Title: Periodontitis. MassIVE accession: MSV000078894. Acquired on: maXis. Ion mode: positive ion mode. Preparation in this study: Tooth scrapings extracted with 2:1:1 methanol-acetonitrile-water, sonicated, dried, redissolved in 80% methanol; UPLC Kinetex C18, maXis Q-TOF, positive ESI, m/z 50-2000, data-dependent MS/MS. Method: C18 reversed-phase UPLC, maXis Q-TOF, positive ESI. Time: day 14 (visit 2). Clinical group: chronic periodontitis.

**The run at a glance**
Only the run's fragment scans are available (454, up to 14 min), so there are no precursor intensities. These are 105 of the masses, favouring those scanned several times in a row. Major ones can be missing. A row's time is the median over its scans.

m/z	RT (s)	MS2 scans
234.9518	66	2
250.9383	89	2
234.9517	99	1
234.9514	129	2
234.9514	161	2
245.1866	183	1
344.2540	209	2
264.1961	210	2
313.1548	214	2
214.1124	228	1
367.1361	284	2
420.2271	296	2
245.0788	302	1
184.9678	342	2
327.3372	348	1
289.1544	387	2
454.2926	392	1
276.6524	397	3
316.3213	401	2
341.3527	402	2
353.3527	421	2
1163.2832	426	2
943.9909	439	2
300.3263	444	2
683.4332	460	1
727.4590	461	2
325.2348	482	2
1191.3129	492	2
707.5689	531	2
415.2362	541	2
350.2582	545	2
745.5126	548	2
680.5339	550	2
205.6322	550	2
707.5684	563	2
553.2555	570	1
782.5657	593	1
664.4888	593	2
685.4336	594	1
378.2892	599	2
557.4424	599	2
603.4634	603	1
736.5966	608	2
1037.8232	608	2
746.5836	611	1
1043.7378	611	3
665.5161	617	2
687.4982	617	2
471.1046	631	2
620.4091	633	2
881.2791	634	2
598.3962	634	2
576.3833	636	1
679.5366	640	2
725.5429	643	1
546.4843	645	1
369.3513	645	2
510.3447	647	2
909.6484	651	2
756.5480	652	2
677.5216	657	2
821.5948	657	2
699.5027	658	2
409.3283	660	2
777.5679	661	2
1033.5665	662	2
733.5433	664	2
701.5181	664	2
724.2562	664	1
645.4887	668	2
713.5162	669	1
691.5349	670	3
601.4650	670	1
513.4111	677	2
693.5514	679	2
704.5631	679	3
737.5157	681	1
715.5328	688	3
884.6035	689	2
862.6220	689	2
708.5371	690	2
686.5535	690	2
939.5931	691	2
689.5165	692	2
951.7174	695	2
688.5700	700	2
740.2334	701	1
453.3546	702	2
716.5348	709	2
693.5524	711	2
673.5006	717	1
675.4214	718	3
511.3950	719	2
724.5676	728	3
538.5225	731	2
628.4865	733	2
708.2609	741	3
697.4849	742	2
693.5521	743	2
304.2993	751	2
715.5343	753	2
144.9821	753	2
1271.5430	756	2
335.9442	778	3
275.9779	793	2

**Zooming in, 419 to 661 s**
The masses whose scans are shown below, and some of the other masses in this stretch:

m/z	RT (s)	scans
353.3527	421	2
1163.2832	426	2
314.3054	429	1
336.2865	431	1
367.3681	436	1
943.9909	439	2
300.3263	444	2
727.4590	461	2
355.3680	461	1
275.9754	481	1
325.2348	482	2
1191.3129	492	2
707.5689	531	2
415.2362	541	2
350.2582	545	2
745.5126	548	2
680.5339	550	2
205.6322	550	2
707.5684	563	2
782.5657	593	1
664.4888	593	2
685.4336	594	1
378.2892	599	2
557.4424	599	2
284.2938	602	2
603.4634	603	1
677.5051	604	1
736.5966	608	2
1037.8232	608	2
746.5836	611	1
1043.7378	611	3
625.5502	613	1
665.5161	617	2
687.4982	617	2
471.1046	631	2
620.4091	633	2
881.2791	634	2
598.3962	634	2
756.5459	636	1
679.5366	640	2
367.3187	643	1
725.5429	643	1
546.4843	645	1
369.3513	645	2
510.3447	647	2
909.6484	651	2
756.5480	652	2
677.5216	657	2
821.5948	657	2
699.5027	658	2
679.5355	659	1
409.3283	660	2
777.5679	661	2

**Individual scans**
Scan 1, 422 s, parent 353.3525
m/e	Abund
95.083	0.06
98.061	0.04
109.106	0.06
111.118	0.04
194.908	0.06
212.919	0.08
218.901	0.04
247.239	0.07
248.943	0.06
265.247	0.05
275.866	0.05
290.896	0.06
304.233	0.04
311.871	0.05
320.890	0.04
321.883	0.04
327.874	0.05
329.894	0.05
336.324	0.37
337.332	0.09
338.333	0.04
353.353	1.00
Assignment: Tentatively the lipid FA 18:1 amide of putrescine (C22H44N2O, [M+H]+).

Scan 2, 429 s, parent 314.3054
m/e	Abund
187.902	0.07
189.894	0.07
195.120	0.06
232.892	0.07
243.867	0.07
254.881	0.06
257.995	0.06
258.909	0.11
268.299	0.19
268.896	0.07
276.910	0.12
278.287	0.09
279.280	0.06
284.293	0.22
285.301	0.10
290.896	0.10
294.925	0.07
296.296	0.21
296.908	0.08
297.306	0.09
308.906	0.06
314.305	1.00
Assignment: Tentative composition C19H40NO2+.

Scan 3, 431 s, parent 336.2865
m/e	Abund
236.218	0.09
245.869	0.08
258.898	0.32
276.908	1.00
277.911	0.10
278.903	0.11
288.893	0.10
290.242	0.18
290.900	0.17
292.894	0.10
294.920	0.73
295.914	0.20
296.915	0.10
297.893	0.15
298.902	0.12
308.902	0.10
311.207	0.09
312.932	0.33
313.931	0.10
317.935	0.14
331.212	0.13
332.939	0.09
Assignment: Tentative composition C19H39NNaO2+. Another ion of the same compound would help confirm this. Some main peaks are unassigned, so the spectrum may be mixed.

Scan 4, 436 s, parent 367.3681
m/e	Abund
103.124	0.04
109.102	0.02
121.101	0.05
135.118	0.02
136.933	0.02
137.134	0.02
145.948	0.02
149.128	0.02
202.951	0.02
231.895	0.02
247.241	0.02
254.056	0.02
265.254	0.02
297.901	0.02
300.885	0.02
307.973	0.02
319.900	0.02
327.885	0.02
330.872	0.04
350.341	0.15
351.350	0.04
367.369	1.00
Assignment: Ion C23H47N2O+, likely [M+H]+ of C23H46N2O; structure open.

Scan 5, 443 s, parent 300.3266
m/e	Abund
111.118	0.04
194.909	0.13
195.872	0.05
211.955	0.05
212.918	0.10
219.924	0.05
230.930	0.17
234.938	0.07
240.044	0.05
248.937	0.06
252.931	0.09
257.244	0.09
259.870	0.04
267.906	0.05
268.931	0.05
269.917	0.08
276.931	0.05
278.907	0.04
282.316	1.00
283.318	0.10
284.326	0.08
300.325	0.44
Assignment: Composition C19H42NO+; not identified further.
Fragment ions: 300.325: precursor; 282.316: C19H40N+ loss of H2O; 111.118: C8H15+

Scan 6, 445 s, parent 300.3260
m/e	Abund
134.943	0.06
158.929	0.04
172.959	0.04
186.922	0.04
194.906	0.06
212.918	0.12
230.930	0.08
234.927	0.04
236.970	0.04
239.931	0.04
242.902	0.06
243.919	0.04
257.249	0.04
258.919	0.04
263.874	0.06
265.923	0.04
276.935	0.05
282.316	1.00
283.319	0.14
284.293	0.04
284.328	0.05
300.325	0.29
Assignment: Tentative composition C19H42NO+.
Fragment ions: 300.325: precursor; 284.293: C18H38NO+ loss of CH4; 282.316: C19H40N+ loss of H2O

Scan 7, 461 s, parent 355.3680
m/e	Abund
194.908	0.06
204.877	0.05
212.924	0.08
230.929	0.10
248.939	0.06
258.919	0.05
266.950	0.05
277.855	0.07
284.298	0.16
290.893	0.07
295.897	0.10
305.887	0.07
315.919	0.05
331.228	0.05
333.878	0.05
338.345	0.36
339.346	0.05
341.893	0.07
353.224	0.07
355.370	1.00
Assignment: Ion C22H47N2O+, likely [M+H]+ of C22H46N2O; structure open.

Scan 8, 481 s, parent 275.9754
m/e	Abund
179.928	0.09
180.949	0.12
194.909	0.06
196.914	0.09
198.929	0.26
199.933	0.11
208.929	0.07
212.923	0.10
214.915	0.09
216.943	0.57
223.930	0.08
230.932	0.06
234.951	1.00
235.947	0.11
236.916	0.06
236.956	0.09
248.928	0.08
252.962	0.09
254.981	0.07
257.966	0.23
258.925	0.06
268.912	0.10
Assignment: Likely inorganic or metal-containing ion.

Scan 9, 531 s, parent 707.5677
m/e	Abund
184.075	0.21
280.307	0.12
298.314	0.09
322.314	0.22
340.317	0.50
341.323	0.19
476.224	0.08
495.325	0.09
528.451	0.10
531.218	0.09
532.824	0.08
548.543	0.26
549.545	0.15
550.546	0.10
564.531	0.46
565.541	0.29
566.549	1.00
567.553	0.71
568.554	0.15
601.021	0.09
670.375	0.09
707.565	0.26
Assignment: Composition C38H80N2O7P+; not identified further.
Fragment ions: 707.565: precursor; 566.549: C36H72NO3+; 548.543: C36H70NO2+; 495.325: C23H48N2O7P+; 322.314: C21H40NO+; 298.314: C19H40NO+

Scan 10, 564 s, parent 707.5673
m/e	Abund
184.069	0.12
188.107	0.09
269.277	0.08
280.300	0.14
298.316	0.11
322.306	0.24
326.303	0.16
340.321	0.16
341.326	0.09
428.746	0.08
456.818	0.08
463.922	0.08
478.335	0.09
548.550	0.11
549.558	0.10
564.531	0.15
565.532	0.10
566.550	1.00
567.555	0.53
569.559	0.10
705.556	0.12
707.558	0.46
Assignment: Composition C38H80N2O7P+; not identified further.
Fragment ions: 566.550: C36H72NO3+; 565.532: C35H69N2O3+; 478.335: C24H49NO6P+; 340.321: C21H42NO2+; 326.303: C20H40NO2+; 280.300: C19H38N+; 188.107: C12H14NO+

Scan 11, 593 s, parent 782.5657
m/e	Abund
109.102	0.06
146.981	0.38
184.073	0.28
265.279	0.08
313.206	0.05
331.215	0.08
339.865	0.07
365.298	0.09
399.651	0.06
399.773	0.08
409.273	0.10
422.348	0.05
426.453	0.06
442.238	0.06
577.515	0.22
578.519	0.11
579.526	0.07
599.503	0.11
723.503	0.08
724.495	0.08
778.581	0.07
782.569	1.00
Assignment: Tentative composition C42H82NNaO8P+. Likely class: Glycerophospholipids.
Fragment ions: 782.569: precursor; 724.495: C38H72NNaO8P+ loss of C4H10; 146.981: C2H5NaO4P+; 109.102: C8H13+

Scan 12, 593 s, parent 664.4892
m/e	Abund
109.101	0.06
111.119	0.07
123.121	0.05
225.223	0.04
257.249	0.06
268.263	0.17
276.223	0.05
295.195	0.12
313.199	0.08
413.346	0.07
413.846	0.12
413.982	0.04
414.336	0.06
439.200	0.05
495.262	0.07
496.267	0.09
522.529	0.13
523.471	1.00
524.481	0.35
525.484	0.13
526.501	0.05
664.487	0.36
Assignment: phosphatidylethanolamine; PE 30:0; C35H70NO8P; [M+H]+.
Fragment ions: 664.487: precursor; 523.471: C33H63O4+; 522.529: C34H68NO2+; 268.263: C17H34NO+; 257.249: C16H33O2+; 225.223: C15H29O+; 111.119: C8H15+; 109.101: C8H13+

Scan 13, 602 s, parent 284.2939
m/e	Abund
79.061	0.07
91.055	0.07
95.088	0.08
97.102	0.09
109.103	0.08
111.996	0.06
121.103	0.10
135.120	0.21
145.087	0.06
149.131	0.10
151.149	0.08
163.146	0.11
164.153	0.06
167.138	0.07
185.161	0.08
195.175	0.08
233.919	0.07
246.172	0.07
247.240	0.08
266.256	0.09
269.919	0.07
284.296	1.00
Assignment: Tentative composition C18H38NO+.

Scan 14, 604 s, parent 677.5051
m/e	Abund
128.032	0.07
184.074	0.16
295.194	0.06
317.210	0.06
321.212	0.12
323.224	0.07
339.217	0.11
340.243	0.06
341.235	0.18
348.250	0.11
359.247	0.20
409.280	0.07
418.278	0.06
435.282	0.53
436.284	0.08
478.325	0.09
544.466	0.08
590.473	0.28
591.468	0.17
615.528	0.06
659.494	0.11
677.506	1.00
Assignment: Tentative composition C37H70N2NaO7+.
Fragment ions: 677.506: precursor; 659.494: C37H68N2NaO6+ loss of H2O; 544.466: C33H63NNaO3+; 435.282: C22H40N2NaO5+; 341.235: C19H33O5+; 340.243: C17H35NNaO4+; 323.224: C19H31O4+; 128.032: C3H7NNaO3+
Ranked candidates for C37H70N2O7 [M+Na]+: CC(C)CCCCCCCCCCCC(=O)OC(CCCCCCCCCCCC(C)C)CC(=O)NCC(=O)NC(CO)C(=O)O (0.46); not listed (0.54)

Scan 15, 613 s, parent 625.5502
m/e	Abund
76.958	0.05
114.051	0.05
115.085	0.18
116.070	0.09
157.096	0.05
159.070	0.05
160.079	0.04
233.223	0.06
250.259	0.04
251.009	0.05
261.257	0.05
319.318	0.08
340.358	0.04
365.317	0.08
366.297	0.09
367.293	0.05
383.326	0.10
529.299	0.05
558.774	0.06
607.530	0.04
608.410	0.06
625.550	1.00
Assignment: Composition C37H73N2O5+; not identified further.

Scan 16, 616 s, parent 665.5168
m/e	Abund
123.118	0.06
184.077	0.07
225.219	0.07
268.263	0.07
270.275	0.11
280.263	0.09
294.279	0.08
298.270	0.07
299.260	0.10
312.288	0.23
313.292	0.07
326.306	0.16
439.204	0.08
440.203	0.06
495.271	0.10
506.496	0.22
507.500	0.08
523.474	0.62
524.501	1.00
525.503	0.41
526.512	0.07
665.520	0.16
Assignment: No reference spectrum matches. Formula: undetermined. Precursor loses C2H8NO4P to 524.501.

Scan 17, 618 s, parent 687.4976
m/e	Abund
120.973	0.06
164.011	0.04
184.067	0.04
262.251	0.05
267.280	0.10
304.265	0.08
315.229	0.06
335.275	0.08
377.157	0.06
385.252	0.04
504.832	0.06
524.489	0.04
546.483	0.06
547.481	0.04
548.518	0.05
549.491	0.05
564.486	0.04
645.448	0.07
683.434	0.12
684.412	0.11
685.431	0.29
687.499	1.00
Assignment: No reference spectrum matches. Formula: undetermined. Precursor loses C3H6 to 645.448, C2H8NO4P to 546.483.

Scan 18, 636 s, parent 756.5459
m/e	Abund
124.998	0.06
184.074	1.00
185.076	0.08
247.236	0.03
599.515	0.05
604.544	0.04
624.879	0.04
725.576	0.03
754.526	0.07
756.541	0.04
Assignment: Ion C42H79NO8P+, likely [M+H]+ of C42H78NO8P; structure open.
Fragment ions: 604.544: C35H75NO4P+; 599.515: C36H72O4P+; 184.074: C5H15NO4P+; 124.998: C2H6O4P+

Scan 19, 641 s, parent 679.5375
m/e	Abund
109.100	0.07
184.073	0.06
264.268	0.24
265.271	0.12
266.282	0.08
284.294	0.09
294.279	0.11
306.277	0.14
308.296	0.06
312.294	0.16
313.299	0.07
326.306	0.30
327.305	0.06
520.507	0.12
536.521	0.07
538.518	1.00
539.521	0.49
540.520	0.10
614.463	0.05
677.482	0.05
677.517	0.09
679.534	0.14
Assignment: Composition C36H76N2O7P+; not identified further.
Fragment ions: 679.534: precursor; 538.518: C34H68NO3+; 326.306: C20H40NO2+; 308.296: C20H38NO+; 306.277: C20H36NO+; 294.279: C19H36NO+; 284.294: C18H38NO+; 264.268: C18H34N+; 184.073: C5H15NO4P+; 109.100: C8H13+

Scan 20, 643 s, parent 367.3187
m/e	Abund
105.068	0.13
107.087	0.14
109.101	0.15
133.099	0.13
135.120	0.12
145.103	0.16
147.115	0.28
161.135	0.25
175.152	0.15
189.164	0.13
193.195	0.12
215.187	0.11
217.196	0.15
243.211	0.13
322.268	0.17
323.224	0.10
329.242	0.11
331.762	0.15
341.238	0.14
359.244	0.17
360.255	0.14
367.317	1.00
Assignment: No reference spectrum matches. Formula: undetermined.

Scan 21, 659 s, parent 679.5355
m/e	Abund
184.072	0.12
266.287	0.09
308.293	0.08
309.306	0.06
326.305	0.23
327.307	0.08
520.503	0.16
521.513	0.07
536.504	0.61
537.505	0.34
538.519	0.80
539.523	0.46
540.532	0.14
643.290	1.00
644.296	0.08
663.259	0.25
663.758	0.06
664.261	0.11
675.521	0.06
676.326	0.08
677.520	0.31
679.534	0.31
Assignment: Tentative composition C36H76N2O7P+. A better scan would help confirm this.
Fragment ions: 679.534: precursor; 538.519: C34H68NO3+; 536.504: C34H66NO3+; 326.305: C20H40NO2+; 308.293: C20H38NO+; 266.287: C18H36N+; 184.072: C5H15NO4P+

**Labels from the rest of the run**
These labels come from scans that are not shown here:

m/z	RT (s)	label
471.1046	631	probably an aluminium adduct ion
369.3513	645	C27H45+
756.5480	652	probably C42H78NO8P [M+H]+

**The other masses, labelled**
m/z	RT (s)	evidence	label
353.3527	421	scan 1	tentatively FA 18:1 amide of putrescine, C22H44N2O [M+H]+
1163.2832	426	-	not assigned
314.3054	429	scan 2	tentatively C19H40NO2+
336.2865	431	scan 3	tentatively C19H39NNaO2+ (the spectrum may be mixed)
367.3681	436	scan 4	probably C23H46N2O [M+H]+
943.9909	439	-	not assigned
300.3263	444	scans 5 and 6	C19H42NO+
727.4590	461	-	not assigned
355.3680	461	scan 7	probably C22H46N2O [M+H]+
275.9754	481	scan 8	probably an inorganic or metal-containing ion
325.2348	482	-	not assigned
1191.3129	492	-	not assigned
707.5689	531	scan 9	C38H80N2O7P+
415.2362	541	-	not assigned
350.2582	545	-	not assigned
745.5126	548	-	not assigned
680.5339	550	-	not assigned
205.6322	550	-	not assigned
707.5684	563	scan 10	C38H80N2O7P+
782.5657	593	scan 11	tentatively C42H82NNaO8P+
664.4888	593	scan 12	PE 30:0, C35H70NO8P [M+H]+
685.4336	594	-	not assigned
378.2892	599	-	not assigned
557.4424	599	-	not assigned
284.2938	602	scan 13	tentatively C18H38NO+
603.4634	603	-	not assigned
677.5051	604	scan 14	tentatively C37H70N2NaO7+
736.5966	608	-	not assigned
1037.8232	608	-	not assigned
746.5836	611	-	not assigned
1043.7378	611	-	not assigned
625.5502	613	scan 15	probably C37H73N2O5+
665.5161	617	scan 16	not assigned
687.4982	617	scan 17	not assigned
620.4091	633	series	probably an ethoxylated polymer, in a series 44.026 Da apart in neutral mass
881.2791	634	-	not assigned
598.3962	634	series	probably an ethoxylated polymer, in a series 44.026 Da apart in neutral mass
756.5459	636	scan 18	probably C42H78NO8P [M+H]+
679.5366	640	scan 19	C36H76N2O7P+
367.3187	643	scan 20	not assigned
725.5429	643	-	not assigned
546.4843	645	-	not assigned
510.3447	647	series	probably an ethoxylated polymer, in a series 44.026 Da apart in neutral mass
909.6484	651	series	probably an ethoxylated polymer, in a series 44.026 Da apart in neutral mass
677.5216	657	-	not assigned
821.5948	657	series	probably an ethoxylated polymer, in a series 44.026 Da apart in neutral mass
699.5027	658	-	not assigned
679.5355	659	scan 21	tentatively C36H76N2O7P+
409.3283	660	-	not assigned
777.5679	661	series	probably an ethoxylated polymer, in a series 44.026 Da apart in neutral mass